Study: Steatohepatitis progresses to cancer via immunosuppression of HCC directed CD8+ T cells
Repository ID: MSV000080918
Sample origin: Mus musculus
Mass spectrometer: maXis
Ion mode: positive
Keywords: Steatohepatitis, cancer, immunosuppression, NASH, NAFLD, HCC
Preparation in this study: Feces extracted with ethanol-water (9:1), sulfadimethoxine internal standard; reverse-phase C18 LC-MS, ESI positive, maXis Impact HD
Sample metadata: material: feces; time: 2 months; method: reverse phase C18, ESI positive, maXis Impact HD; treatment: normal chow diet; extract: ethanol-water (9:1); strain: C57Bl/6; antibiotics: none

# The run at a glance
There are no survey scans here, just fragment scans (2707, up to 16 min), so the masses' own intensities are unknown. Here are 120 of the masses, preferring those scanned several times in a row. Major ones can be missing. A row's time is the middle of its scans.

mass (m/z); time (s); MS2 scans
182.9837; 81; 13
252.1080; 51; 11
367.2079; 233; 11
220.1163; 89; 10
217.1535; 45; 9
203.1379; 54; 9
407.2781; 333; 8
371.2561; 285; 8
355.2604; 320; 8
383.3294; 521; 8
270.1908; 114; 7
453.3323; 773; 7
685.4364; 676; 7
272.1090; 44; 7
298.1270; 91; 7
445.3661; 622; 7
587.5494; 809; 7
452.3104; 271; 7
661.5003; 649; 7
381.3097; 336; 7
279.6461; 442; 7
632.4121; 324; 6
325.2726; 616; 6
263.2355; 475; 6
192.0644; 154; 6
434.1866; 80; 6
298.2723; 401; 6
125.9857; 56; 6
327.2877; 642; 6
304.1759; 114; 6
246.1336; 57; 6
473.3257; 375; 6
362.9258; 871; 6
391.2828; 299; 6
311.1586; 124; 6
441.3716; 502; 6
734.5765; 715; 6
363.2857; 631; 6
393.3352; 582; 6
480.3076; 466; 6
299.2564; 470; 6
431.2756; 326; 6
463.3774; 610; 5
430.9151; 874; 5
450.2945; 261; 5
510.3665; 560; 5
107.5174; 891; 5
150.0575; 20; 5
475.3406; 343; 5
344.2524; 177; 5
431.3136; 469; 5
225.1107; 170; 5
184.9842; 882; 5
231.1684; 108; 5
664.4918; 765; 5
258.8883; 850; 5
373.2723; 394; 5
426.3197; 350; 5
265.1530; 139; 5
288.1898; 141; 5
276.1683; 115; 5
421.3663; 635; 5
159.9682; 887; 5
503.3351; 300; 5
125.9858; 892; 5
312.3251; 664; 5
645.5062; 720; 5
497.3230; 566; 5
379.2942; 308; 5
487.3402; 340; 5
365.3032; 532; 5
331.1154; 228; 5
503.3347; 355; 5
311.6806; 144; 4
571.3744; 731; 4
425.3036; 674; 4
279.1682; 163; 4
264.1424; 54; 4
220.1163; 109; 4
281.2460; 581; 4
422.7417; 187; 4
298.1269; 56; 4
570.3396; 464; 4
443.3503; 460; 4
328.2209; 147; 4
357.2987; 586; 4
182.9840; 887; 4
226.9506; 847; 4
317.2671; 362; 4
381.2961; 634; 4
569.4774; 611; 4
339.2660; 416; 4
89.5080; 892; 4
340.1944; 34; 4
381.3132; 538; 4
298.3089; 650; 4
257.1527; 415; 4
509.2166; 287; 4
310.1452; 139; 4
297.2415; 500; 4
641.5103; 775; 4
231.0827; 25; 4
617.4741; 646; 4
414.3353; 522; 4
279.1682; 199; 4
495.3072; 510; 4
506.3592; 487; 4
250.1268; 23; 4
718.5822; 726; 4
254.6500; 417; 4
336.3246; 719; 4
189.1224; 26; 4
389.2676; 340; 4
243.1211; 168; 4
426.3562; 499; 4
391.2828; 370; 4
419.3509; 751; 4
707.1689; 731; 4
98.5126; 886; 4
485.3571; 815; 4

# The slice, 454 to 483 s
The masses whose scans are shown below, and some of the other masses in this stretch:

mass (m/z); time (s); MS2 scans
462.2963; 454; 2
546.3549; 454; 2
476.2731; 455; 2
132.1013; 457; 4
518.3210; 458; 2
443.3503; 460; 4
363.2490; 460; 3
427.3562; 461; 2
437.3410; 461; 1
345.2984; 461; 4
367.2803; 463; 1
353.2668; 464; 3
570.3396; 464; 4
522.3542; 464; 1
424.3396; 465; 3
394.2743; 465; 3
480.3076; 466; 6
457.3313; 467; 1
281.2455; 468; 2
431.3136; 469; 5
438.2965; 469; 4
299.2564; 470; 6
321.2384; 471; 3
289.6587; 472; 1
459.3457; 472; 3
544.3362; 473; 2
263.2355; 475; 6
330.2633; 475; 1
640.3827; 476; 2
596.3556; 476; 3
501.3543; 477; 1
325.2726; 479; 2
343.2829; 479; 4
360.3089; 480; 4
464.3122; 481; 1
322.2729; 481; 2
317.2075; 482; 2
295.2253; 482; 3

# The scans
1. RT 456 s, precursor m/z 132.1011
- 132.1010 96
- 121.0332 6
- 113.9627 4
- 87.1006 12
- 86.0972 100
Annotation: [M+H]+ of C6H13NO2; a weak lead is Leucine, CC(C)CC(N)C(=O)O or something close to it. (p = 0.61). Likely class: Carboxylic acids and derivatives.
Annotated peaks: 132.1010 precursor | 86.0972 C5H12N+ loss of CH2O2

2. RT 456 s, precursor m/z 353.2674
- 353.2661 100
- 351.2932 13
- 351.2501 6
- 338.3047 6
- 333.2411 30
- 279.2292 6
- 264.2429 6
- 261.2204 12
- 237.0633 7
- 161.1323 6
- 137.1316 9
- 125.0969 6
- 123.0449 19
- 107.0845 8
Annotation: Ion formula probably C21H37O4+. A better scan would help confirm this.

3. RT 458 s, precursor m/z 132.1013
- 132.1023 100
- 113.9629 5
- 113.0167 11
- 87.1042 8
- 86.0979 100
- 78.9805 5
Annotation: Ion formula C6H14NO2+; adduct and structure open.

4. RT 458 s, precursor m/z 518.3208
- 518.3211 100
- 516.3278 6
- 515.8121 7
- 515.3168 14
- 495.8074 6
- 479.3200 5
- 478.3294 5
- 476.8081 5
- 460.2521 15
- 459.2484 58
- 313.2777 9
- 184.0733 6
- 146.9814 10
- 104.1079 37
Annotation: A weak lead: LPC 16:0, C24H50NO7P, [M+Na]+. (p = 0.64).
Annotated peaks: 518.3211 precursor | 459.2484 C21H41NaO7P+ loss of C3H9N | 146.9814 C2H5NaO4P+ | 104.1079 C5H14NO+

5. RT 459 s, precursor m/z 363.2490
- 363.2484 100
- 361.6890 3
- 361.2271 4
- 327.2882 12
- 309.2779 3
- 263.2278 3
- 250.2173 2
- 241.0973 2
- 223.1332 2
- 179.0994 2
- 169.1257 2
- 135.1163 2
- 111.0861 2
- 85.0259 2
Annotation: Low-mass fragments fit 135.1163 C10H15+. Formula: undetermined. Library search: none.

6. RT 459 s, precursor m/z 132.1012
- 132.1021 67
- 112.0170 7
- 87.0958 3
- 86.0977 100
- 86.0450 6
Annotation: Ion formula C6H14NO2+; adduct and structure open. A better scan would help confirm this.

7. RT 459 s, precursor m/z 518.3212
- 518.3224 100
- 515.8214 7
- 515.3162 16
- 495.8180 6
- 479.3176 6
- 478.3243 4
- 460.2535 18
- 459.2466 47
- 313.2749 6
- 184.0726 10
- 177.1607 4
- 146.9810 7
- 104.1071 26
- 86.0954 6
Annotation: A weak lead: LPC 16:0, C24H50NO7P, [M+Na]+. (p = 0.65).
Annotated peaks: 459.2466 C21H41NaO7P+ loss of C3H9N | 146.9810 C2H5NaO4P+ | 104.1071 C5H14NO+ | 86.0954 C5H12N+

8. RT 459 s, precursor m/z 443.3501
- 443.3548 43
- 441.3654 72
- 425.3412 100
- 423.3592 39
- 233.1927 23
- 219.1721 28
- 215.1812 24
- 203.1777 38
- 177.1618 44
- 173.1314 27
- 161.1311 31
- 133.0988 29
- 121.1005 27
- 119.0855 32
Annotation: Ion formula C29H47O3+; adduct and structure open. A better scan would help confirm this. (p = 0.96).
Annotated peaks: 443.3548 precursor | 425.3412 C29H45O2+ loss of H2O | 219.1721 C15H23O+ | 203.1777 C15H23+ | 177.1618 C13H21+ | 173.1314 C13H17+ | 161.1311 C12H17+ | 121.1005 C9H13+ | 119.0855 C9H11+

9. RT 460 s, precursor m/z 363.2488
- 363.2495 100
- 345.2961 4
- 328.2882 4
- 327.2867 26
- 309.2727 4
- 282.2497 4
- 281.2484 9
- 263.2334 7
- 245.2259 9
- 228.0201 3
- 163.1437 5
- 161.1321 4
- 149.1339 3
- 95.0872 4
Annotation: Low-mass fragments fit 161.1321 C12H17+. Formula: undetermined. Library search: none.

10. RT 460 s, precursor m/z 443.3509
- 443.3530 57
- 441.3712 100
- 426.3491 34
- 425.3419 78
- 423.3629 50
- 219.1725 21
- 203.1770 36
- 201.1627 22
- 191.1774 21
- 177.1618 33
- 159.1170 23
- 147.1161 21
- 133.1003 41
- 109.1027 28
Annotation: Ion formula C29H47O3+; adduct and structure open. (p = 0.94).
Annotated peaks: 443.3530 precursor | 425.3419 C29H45O2+ loss of H2O | 219.1725 C15H23O+ | 203.1770 C15H23+ | 201.1627 C15H21+ | 191.1774 C14H23+ | 177.1618 C13H21+ | 159.1170 C12H15+ | 147.1161 C11H15+ | 133.1003 C10H13+

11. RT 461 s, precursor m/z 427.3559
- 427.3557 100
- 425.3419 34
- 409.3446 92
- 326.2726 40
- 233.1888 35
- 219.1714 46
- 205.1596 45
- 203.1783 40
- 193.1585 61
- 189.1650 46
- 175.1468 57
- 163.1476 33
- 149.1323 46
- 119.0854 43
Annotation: Ion formula C29H47O2+; adduct and structure open. (p = 0.97).
Annotated peaks: 427.3557 precursor | 409.3446 C29H45O+ loss of H2O | 233.1888 C16H25O+ | 205.1596 C14H21O+ | 203.1783 C15H23+ | 193.1585 C13H21O+ | 175.1468 C13H19+ | 163.1476 C12H19+ | 149.1323 C11H17+ | 119.0854 C9H11+
Chance of each structure for C29H46O2 [M+H]+: CC1(C)CCC2(O)CCC3(C)C(=CCC4C5(C)CCC(=O)C(C)(C)C5CCC43C)C2C1 (7%) | CC1C(=O)CCC2(C)C1CCC1(C)C2CCC2C3C4OCC3(CCC4(C)C)CCC21C (7%) | CC1(C)CCC23CCC4(C)C(CCC5C6(C)CCC(=O)C(C)(C)C6CCC54C)C2C1O3 (6%) | none of these (80%)

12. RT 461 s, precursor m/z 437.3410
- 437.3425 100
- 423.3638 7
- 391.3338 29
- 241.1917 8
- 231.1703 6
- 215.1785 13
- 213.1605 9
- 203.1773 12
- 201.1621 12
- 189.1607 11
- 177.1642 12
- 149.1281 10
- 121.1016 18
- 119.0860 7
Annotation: Ion formula C30H45O2+; adduct and structure open. (p = 0.99).
Annotated peaks: 437.3425 precursor | 391.3338 C29H43+ loss of CH2O2 | 215.1785 C16H23+ | 203.1773 C15H23+ | 201.1621 C15H21+ | 177.1642 C13H21+ | 121.1016 C9H13+ | 119.0860 C9H11+

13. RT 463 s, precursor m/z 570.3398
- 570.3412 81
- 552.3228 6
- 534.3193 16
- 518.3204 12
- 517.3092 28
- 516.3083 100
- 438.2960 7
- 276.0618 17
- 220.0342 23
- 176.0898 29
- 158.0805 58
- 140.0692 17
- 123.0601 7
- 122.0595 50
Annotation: Neutral losses: 2 H2O to 534.3193, 3 H2O to 516.3083. Formula: undetermined. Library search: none.

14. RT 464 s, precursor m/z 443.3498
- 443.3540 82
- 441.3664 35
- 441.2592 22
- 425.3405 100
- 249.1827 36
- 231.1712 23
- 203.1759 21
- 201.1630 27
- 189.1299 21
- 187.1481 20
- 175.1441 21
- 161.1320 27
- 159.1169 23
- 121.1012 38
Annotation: Ion formula C29H47O3+; adduct and structure open. (p = 0.98). Likely class: Steroids and steroid derivatives.
Annotated peaks: 443.3540 precursor | 425.3405 C29H45O2+ loss of H2O | 249.1827 C16H25O2+ | 201.1630 C15H21+ | 187.1481 C14H19+ | 161.1320 C12H17+ | 159.1169 C12H15+ | 121.1012 C9H13+

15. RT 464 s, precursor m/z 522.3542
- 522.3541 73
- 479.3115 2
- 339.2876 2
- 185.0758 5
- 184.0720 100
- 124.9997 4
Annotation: Ion formula C26H53NO7P+; adduct and structure open. (p = 1.00). Likely class: Glycerophospholipids.
Annotated peaks: 522.3541 precursor | 184.0720 C5H15NO4P+ | 124.9997 C2H6O4P+

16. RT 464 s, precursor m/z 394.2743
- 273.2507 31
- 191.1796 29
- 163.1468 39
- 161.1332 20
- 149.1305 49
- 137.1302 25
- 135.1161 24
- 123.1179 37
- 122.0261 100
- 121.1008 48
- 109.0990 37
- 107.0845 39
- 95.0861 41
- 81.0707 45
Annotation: Tentatively S-geranylgeranyl-cysteine, CC(C)=CCCC(C)=CCCC(C)=CCCC(C)=CCSCC(N)C(=O)O (C23H39NO2S, [M+H]+). (p = 0.55). Likely class: Prenol lipids.
Annotated peaks: 191.1796 C14H23+ | 163.1468 C12H19+ | 161.1332 C12H17+ | 149.1305 C11H17+ | 135.1161 C10H15+ | 122.0261 C3H8NO2S+ | 121.1008 C9H13+ | 107.0845 C8H11+ | 95.0861 C7H11+ | 81.0707 C6H9+
Chance of each structure for C23H39NO2S [M+H]+: S-geranylgeranyl-cysteine, CC(C)=CCCC(C)=CCCC(C)=CCCC(C)=CCSCC(N)C(=O)O (55%) | CC(C)=CCCC(C)=CCC(C=C(C)CCC=C(C)C)SCC(N)C(=O)O (6%) | CC(C)=CCCC(C)=CCCC(C)=CCCC(C)=CCNC(CS)C(=O)O (5%) | CC(C)=CCCC(C)=CCCC(C)=CCCC(C)=CCOC(=O)C(N)CS (3%) | none of these (31%)

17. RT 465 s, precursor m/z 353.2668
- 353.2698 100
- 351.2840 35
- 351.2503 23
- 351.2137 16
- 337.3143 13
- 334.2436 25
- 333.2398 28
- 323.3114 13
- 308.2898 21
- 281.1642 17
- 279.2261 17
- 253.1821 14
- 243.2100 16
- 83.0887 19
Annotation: Ion formula probably C21H37O4+. A better scan would help confirm this.

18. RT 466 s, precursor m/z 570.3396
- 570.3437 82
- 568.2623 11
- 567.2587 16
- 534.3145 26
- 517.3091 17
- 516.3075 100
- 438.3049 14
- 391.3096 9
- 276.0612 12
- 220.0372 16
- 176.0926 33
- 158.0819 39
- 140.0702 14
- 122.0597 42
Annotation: Neutral losses: 3 H2O to 516.3075. Tentative formulas, best first: C31H49NNaO7+, score 0.11. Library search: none.

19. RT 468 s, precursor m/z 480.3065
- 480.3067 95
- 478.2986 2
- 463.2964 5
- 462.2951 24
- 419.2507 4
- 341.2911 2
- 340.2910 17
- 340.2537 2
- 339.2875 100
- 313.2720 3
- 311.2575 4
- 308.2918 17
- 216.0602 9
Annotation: Fragments are those of a lysophosphatidylethanolamine. Mass fits LPE 18:1, C23H46NO7P, as [M+H]+. The chain is known only by its carbons and double bonds.
Annotated peaks: 480.3067 precursor | 462.2951 C23H45NO6P+ loss of H2O | 339.2875 C21H39O3+ | 308.2918 C20H38NO+

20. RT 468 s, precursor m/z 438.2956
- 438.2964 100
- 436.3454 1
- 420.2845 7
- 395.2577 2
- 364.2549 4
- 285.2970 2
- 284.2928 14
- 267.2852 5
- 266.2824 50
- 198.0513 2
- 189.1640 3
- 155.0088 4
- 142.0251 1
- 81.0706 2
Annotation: Level 3: C21H44NO6P | [M+H]+ | LPE O-16:1 or isomer. Double-bond position and branching are not determined. (ether lysophosphatidylethanolamine).
Annotated peaks: 438.2964 precursor | 420.2845 C21H43NO5P+ loss of H2O | 284.2928 C18H38NO+ | 266.2824 C18H36N+ | 198.0513 C5H13NO5P+ | 155.0088 C3H8O5P+ | 142.0251 C2H9NO4P+ | 81.0706 C6H9+

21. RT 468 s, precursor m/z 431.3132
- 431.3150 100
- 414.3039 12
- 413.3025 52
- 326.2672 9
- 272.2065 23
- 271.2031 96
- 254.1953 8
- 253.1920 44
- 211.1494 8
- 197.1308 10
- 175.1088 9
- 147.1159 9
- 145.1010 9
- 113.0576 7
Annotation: Ion C27H43O4+, likely [M+H]+ of C27H42O4; structure open. (p = 0.95). Likely class: Steroids and steroid derivatives.
Annotated peaks: 431.3150 precursor | 413.3025 C27H41O3+ loss of H2O | 271.2031 C19H27O+ | 253.1920 C19H25+ | 197.1308 C15H17+ | 147.1159 C11H15+ | 145.1010 C11H13+

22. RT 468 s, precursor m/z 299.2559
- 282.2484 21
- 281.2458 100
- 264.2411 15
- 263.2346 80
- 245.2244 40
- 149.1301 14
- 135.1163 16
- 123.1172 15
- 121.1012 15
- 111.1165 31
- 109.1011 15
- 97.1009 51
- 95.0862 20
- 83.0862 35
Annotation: Ion formula C18H35O3+; adduct and structure open. (p = 1.00).
Annotated peaks: 281.2458 C18H33O2+ loss of H2O | 263.2346 C18H31O+ loss of 2 H2O | 245.2244 C18H29+ loss of 3 H2O | 135.1163 C10H15+ | 123.1172 C9H15+ | 121.1012 C9H13+ | 111.1165 C8H15+ | 109.1011 C8H13+ | 97.1009 C7H13+ | 95.0862 C7H11+ | 83.0862 C6H11+

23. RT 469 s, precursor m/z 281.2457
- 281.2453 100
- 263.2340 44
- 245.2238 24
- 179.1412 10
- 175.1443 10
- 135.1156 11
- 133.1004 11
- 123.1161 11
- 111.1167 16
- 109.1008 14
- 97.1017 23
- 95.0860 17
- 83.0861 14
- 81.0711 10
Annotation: Ion formula C18H33O2+; adduct and structure open. A better scan would help confirm this. (p = 0.98).
Annotated peaks: 281.2453 precursor | 263.2340 C18H31O+ loss of H2O | 245.2238 C18H29+ loss of 2 H2O | 179.1412 C12H19O+ | 135.1156 C10H15+ | 133.1004 C10H13+ | 123.1161 C9H15+ | 111.1167 C8H15+ | 109.1008 C8H13+ | 97.1017 C7H13+ | 95.0860 C7H11+ | 83.0861 C6H11+ | 81.0711 C6H9+

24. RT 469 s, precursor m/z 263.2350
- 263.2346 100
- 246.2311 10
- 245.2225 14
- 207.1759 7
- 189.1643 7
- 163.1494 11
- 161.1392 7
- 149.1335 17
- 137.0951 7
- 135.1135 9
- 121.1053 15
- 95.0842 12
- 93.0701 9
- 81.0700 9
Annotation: Ion formula C18H31O+; adduct and structure open.

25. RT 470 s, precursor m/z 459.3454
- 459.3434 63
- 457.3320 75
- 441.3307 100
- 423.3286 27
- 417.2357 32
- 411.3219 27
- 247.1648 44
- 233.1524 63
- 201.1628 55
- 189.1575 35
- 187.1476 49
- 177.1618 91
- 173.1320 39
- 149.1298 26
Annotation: Ion C29H47O4+, likely [M+H]+ of C29H46O4; structure open. (p = 0.94).
Annotated peaks: 459.3434 precursor | 441.3307 C29H45O3+ loss of H2O | 411.3219 C28H43O2+ loss of CH4O2 | 233.1524 C15H21O2+ | 201.1628 C15H21+ | 187.1476 C14H19+ | 177.1618 C13H21+ | 173.1320 C13H17+

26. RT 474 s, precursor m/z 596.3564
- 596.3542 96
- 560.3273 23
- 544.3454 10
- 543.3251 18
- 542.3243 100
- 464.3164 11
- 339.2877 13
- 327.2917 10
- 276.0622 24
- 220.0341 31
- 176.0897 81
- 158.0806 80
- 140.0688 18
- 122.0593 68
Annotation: Neutral losses: 3 H2O to 542.3243, C5H8O4 to 464.3164. Formula: undetermined. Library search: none.

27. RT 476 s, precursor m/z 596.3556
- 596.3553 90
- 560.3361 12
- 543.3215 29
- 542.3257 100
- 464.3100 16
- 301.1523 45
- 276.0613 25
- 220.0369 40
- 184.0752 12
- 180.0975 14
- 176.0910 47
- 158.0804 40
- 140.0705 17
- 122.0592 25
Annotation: Neutral losses: 2 H2O to 560.3361, 3 H2O to 542.3257. Tentative formulas, best first: C35H50NO7+, score 0.72. If C35H50NO7+: assigned product ions: 560.3361 C35H46NO5+, 542.3257 C35H44NO4+, 184.0752 C12H10NO+, 176.0910 C7H14NO4+, 158.0804 C7H12NO3+, 140.0705 C7H10NO2+, 122.0592 C7H8NO+. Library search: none.

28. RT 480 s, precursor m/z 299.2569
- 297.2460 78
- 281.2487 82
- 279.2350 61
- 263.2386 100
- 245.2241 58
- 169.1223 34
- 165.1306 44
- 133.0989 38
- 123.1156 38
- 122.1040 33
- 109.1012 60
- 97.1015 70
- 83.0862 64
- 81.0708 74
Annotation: Ion formula C18H35O3+; adduct and structure open.

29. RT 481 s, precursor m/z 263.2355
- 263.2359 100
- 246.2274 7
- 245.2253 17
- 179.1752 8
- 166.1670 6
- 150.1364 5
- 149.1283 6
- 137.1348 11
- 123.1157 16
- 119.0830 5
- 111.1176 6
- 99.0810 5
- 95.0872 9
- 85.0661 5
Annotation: Ion formula C18H31O+; adduct and structure open.

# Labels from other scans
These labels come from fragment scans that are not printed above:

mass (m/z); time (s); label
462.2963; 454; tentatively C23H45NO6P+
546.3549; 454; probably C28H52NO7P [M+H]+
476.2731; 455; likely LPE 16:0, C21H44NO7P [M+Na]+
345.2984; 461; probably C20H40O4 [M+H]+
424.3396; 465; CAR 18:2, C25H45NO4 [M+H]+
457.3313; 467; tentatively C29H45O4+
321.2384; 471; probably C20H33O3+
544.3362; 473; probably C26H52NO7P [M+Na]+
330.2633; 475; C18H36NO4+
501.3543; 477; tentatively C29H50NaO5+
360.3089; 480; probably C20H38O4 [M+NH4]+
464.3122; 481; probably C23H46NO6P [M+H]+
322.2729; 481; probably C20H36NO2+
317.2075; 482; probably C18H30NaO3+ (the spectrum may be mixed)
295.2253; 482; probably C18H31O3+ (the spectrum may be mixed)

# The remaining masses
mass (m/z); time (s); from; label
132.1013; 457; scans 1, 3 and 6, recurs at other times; tentatively Leucine or an isomer, C6H13NO2 [M+H]+ (perhaps background, or a peak's tail)
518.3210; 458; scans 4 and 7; tentatively LPC 16:0, C24H50NO7P [M+Na]+
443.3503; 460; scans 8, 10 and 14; probably C29H47O3+
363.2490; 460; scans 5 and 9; unassigned
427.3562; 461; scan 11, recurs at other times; C29H47O2+ (perhaps background, or a peak's tail)
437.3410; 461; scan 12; C30H45O2+
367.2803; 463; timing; probably [M+Na]+ of the molecule that gives 345.2984 (C20H40O4)
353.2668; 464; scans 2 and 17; tentatively C21H37O4+
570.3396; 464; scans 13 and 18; unassigned
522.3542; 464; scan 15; C26H53NO7P+
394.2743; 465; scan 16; tentatively S-geranylgeranyl-cysteine, C23H39NO2S [M+H]+
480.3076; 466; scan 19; LPE 18:1, C23H46NO7P [M+H]+
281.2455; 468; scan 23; probably C18H33O2+
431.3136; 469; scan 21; probably C27H42O4 [M+H]+
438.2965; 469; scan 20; tentatively LPE O-16:1 or an isomer, C21H44NO6P [M+H]+
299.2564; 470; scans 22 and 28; C18H35O3+
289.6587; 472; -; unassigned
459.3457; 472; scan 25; probably C29H46O4 [M+H]+
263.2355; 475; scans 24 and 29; probably C18H31O+
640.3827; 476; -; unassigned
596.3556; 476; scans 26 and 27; unassigned
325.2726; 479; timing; probably [M+H-H2O]+ of the molecule that gives 360.3089 (C20H38O4)
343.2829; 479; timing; probably [M+H]+ of the molecule that gives 360.3089 (C20H38O4)

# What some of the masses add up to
- At 461 s, 2 masses probably come from one molecule, C20H40O4: 345.2984 [M+H]+ and 367.2803 [M+Na]+.
- At 480 s, 3 masses probably come from one molecule, C20H38O4: 360.3089 [M+NH4]+, 343.2829 [M+H]+ and 325.2726 [M+H-H2O]+.